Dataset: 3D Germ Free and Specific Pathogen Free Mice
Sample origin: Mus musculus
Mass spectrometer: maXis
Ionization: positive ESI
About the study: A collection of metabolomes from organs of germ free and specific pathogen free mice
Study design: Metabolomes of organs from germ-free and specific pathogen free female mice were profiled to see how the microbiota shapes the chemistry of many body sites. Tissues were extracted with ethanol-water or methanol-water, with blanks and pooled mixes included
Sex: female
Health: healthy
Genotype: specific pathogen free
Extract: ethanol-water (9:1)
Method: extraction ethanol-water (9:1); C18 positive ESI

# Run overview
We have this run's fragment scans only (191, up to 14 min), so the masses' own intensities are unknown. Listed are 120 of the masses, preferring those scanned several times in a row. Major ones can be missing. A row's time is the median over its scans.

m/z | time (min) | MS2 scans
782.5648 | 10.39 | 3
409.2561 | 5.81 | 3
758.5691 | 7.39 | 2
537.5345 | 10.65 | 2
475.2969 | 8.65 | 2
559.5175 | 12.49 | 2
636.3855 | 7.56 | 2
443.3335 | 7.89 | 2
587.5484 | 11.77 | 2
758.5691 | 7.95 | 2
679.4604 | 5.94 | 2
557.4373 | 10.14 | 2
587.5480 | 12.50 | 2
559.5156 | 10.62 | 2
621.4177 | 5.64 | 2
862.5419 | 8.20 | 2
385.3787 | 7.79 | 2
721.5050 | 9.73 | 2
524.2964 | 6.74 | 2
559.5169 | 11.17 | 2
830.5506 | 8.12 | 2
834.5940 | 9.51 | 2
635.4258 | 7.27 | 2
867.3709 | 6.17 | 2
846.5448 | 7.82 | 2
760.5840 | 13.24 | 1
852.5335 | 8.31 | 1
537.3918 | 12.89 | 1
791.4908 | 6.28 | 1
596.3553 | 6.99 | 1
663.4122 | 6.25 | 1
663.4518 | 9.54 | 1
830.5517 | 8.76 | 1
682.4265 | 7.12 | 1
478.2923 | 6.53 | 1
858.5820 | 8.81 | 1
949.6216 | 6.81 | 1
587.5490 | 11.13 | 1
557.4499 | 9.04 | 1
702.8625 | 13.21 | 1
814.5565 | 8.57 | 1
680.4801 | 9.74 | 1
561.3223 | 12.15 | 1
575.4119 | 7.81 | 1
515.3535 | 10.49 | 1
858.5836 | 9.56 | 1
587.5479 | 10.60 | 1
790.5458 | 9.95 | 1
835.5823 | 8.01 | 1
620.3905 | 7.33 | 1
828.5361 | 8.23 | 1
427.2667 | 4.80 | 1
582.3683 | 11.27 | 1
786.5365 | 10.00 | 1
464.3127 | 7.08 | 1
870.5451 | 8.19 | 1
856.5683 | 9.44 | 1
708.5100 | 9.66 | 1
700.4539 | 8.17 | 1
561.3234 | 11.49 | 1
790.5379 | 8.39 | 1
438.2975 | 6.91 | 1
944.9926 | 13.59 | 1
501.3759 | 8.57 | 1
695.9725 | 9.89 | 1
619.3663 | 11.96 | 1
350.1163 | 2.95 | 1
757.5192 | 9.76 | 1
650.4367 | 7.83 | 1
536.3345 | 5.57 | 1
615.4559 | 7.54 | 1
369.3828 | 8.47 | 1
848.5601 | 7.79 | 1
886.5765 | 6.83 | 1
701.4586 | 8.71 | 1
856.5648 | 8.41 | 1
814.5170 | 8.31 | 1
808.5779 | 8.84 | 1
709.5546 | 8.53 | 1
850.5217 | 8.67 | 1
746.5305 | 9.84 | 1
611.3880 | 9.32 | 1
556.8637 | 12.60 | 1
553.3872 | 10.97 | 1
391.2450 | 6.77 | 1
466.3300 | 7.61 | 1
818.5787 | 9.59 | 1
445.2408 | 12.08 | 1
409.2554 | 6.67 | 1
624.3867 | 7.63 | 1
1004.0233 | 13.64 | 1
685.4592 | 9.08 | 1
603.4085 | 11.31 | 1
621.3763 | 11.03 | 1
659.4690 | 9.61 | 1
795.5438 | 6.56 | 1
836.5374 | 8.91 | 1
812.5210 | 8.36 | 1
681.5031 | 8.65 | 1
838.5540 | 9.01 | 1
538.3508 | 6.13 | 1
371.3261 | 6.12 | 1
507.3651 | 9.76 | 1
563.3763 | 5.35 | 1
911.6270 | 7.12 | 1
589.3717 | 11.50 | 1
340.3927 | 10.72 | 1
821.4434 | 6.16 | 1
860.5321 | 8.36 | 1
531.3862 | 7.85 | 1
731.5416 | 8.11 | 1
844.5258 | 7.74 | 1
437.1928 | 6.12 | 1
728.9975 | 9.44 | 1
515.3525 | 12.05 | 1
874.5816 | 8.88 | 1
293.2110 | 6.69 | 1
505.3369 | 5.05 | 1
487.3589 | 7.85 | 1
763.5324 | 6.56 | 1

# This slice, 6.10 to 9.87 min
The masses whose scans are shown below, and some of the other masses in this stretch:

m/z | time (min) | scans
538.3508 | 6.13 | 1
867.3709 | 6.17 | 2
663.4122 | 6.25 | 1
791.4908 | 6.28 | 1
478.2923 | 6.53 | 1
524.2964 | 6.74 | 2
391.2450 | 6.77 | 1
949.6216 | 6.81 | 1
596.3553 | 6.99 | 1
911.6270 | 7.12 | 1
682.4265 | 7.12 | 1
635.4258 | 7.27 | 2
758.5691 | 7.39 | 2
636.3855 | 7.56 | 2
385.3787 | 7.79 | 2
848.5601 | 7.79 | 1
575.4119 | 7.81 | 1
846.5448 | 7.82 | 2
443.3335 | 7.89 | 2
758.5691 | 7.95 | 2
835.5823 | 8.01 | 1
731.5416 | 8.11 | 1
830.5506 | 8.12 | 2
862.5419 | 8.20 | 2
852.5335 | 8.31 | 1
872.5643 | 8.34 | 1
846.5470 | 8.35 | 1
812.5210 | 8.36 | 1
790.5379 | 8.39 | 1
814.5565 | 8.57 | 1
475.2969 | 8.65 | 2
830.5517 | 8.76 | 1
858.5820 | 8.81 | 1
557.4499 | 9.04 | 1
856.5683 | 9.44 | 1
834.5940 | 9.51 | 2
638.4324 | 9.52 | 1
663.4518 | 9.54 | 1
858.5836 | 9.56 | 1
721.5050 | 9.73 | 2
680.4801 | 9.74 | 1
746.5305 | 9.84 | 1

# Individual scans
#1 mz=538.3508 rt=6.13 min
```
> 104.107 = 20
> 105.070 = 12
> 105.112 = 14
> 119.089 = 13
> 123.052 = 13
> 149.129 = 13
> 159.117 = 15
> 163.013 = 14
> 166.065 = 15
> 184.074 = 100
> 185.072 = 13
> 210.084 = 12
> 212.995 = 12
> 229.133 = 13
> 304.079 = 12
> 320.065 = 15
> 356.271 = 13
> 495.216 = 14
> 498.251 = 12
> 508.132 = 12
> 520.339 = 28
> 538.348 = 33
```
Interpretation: A weak lead: LPC 18:1;O, C26H52NO8P, [M+H]+.

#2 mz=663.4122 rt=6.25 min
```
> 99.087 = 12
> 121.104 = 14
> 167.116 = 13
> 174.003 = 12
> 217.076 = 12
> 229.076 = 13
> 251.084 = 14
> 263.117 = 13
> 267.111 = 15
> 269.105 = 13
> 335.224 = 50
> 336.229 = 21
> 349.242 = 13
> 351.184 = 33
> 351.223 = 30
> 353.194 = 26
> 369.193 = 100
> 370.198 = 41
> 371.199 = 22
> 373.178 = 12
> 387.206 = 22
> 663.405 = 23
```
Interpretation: Formula: undetermined. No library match.

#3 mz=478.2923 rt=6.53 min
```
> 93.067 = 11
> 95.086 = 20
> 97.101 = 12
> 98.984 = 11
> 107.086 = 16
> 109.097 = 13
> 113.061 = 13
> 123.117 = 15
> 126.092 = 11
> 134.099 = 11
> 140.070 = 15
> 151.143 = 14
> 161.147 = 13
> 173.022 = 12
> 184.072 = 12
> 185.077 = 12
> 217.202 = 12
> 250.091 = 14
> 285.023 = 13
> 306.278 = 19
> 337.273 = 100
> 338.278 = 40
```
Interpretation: The ion is C23H45NO7P+. Class: Glycerophospholipids.
Annotated peaks:
337.273: C21H37O3+
306.278: C20H36NO+
140.070: C7H10NO2+
126.092: C7H12NO+
123.117: C9H15+
113.061: C6H9O2+
107.086: C8H11+
98.984: H4O4P+
97.101: C7H13+
95.086: C7H11+

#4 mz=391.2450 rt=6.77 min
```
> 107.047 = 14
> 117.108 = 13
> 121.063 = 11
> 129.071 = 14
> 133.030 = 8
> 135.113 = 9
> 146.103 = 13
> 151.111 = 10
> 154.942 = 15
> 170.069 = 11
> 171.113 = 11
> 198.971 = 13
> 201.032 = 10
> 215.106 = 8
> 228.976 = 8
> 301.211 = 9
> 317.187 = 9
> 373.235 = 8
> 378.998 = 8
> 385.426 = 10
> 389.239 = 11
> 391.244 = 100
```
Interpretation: Ion formula probably C21H36NaO5+. A better scan would help confirm this.

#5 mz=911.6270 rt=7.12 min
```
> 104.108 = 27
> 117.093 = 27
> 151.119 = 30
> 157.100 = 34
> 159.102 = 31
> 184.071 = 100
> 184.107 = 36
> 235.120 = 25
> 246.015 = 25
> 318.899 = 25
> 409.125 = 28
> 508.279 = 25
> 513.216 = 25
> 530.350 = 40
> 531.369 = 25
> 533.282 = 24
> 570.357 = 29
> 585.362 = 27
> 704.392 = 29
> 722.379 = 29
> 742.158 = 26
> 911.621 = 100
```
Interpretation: Fragments with one fitting formula: 159.102 C8H15O3+, 104.108 C5H14NO+. Formula: undetermined. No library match.

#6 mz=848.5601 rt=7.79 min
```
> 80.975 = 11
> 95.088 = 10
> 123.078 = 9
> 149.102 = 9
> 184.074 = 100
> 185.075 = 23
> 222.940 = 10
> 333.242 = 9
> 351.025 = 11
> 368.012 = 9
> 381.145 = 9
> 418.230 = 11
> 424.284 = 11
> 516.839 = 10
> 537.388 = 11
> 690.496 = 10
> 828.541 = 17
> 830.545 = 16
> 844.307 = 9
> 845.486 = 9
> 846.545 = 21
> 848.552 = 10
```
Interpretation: Formula: undetermined. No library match.

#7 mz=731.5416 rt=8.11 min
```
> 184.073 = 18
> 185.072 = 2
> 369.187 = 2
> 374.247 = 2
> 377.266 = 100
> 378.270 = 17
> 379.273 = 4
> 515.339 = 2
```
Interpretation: The ion is C42H76NaO8+.
Annotated peaks:
377.266: C21H38NaO4+

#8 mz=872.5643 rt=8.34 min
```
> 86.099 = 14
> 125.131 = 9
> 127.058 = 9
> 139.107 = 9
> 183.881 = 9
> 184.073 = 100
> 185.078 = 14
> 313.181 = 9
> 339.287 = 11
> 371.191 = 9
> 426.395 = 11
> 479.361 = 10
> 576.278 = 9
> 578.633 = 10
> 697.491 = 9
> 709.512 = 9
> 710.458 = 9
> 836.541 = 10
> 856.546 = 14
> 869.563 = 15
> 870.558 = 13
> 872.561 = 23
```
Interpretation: The ion is C46H83NO12P+. Class: Glycerophospholipids.
Annotated peaks:
856.546: C46H81O12P+•
836.541: C46H79NO10P+ (2 H2O lost)
710.458: C35H69NO11P+
479.361: C28H49NO5+•
426.395: C26H52NO3+
313.181: C20H25O3+
Chance of each structure for C46H82NO12P [M+H]+:
CCC=CCC(O)C=CC1OC(O)CC(O)C1CC=CCCCC(=O)OC(COC(=O)CCCCCCCC=CCCCCCCCC)COP(=O)([O-])OCC[N+](C)(C)C (4%)
CCCCCCCCC=CCCCCCCCC(=O)OCC(COP(=O)([O-])OCC[N+](C)(C)C)OC(=O)CCCC=CCC1C2CC(OO2)C1C=CC(CCCCC)OO (3%)
CCCCCC=CCC=CCCCCCCCC(=O)OCC(COP(=O)([O-])OCC[N+](C)(C)C)OC(=O)CCCC=CCC1C(O)CC(O)OC1C=CC(O)CCCCC (3%)
not listed (90%)

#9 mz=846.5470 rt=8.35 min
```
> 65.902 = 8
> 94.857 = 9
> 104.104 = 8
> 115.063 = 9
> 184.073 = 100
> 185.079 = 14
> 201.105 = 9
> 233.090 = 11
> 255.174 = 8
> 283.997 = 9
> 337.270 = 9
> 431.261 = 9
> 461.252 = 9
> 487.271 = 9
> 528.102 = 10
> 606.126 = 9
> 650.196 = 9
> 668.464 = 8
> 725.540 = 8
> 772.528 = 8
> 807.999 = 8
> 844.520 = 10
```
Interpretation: The ion is C44H81NO12P+.
Annotated peaks:
668.464: C37H67NO7P+
283.997: C10H7NO7P+
255.174: C18H23O+
Chance of each structure for C44H80NO12P [M+H]+:
CCCCCCCCCCCCCCCC(=O)OCC(COP(=O)([O-])OCC[N+](C)(C)C)OC(=O)CCCC=CCC1C2CC(OO2)C1C=CC(CCCCC)OO (4%)
CCCCCCC=CCCCCCCCC(=O)OC(COC(=O)CCCC=CCC1C(O)CC(O)OC1C=CC(O)CCCCC)COP(=O)([O-])OCC[N+](C)(C)C (4%)
CCCCCCC=CCCCCCCCC(=O)OCC(COP(=O)([O-])OCC[N+](C)(C)C)OC(=O)CCCC=CCC1C(O)CC(O)OC1C=CC(O)CCCCC (4%)
CCC=CCC(O)C=CC1OC(O)CC(O)C1CC=CCCCC(=O)OC(COC(=O)CCCCCCCCCCCCCCC)COP(=O)([O-])OCC[N+](C)(C)C (3%)
not listed (85%)

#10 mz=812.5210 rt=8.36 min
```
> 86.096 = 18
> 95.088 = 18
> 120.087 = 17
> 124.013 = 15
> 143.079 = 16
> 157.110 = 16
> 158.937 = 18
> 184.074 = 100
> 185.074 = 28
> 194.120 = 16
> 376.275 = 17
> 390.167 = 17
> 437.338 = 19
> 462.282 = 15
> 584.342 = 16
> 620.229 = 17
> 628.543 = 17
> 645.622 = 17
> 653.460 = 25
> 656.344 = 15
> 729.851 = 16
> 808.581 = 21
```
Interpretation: The ion is C45H76NNaO8P+. Class: Glycerophospholipids. Another ion of the same compound would help confirm this.
Annotated peaks:
656.344: C35H54NaO8P+•
653.460: C44H61O4+
86.096: C5H12N+

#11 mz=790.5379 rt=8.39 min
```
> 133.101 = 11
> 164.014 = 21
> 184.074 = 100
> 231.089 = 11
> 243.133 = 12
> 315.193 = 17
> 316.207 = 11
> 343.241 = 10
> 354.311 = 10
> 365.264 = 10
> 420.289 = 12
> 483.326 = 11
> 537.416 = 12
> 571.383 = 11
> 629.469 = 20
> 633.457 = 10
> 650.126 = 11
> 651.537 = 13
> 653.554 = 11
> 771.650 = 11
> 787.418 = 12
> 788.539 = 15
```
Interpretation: Ion formula probably C45H77NO8P+. Class: Glycerophospholipids.
Annotated peaks:
653.554: C43H73O4+
651.537: C43H71O4+
629.469: C39H66O4P+
316.207: C23H26N+
315.193: C13H32O6P+
231.089: C13H13NO3+•
133.101: C10H13+

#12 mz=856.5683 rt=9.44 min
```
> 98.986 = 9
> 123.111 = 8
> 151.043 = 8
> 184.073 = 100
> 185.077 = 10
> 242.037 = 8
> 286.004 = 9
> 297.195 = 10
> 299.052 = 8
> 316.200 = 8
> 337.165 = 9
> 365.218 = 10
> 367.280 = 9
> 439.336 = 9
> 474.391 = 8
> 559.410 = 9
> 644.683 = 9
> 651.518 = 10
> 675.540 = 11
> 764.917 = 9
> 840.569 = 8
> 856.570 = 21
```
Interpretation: The ion is C46H83NO11P+. Class: Glycerophospholipids.
Annotated peaks:
856.570: C46H83NO11P+ precursor
651.518: C39H71O7+
559.410: C31H60O6P+
365.218: C17H33O8+
337.165: C18H25O6+
299.052: C9H16O9P+

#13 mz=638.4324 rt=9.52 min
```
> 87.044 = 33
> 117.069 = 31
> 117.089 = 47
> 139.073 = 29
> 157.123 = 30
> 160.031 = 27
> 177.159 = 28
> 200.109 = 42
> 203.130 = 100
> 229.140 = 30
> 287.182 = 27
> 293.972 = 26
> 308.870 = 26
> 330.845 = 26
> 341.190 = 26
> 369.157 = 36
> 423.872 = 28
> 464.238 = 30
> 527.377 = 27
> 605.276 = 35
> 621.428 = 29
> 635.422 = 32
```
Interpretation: Fragments with one fitting formula: 157.123 C9H17O2+, 117.069 C9H9+, 87.044 C4H7O2+. Formula: undetermined. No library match.

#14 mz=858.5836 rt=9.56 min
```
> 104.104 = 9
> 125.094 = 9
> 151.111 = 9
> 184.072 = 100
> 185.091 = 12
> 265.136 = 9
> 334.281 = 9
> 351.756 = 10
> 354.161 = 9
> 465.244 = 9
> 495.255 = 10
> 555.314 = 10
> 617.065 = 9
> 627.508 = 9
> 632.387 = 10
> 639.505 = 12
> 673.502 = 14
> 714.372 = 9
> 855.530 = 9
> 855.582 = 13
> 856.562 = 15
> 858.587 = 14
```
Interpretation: The ion is C46H85NO11P+. Class: Glycerophospholipids.
Annotated peaks:
858.587: C46H85NO11P+ precursor
151.111: C10H15O+

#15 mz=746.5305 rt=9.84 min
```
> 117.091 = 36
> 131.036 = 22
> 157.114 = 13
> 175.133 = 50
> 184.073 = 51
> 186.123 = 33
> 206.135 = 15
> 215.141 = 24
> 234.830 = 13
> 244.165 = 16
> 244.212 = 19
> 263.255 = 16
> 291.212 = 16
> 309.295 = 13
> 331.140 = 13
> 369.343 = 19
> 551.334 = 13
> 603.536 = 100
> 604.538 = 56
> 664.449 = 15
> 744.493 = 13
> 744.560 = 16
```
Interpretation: Fragments with one fitting formula: 117.091 C6H13O2+. Formula: undetermined. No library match.

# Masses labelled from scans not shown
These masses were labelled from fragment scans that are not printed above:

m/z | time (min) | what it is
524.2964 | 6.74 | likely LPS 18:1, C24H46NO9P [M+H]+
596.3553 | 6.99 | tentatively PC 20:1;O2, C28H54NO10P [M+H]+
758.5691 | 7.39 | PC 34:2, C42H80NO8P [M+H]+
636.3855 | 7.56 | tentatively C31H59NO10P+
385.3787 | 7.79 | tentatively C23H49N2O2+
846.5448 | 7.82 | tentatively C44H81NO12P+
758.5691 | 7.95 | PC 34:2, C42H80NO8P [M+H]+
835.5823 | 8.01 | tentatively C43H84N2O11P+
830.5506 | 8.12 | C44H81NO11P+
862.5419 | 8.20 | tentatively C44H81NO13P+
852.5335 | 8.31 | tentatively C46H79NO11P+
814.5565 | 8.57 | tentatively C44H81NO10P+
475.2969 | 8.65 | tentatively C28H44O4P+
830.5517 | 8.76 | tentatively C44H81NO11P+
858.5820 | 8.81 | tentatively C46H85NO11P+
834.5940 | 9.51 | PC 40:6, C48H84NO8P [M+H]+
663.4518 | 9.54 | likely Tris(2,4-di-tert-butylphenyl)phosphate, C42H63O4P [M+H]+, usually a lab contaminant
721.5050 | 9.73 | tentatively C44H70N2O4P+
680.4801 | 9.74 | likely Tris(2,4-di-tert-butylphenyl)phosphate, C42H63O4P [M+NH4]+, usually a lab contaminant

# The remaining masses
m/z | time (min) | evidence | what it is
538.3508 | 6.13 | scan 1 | tentatively LPC 18:1;O, C26H52NO8P [M+H]+
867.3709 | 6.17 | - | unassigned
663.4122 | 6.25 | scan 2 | unassigned
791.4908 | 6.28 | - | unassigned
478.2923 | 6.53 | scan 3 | C23H45NO7P+
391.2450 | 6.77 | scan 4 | tentatively C21H36NaO5+
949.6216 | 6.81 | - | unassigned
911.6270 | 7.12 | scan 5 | unassigned
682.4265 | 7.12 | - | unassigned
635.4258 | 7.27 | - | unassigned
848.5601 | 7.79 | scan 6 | unassigned
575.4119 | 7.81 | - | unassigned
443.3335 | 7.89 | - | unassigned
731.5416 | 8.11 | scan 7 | C42H76NaO8+
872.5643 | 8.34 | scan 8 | C46H83NO12P+
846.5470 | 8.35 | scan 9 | C44H81NO12P+
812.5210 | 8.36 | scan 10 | probably C45H76NNaO8P+
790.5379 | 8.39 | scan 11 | tentatively C45H77NO8P+
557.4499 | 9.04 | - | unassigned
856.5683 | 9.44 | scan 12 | C46H83NO11P+
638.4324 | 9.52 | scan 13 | unassigned
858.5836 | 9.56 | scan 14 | C46H85NO11P+
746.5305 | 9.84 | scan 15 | unassigned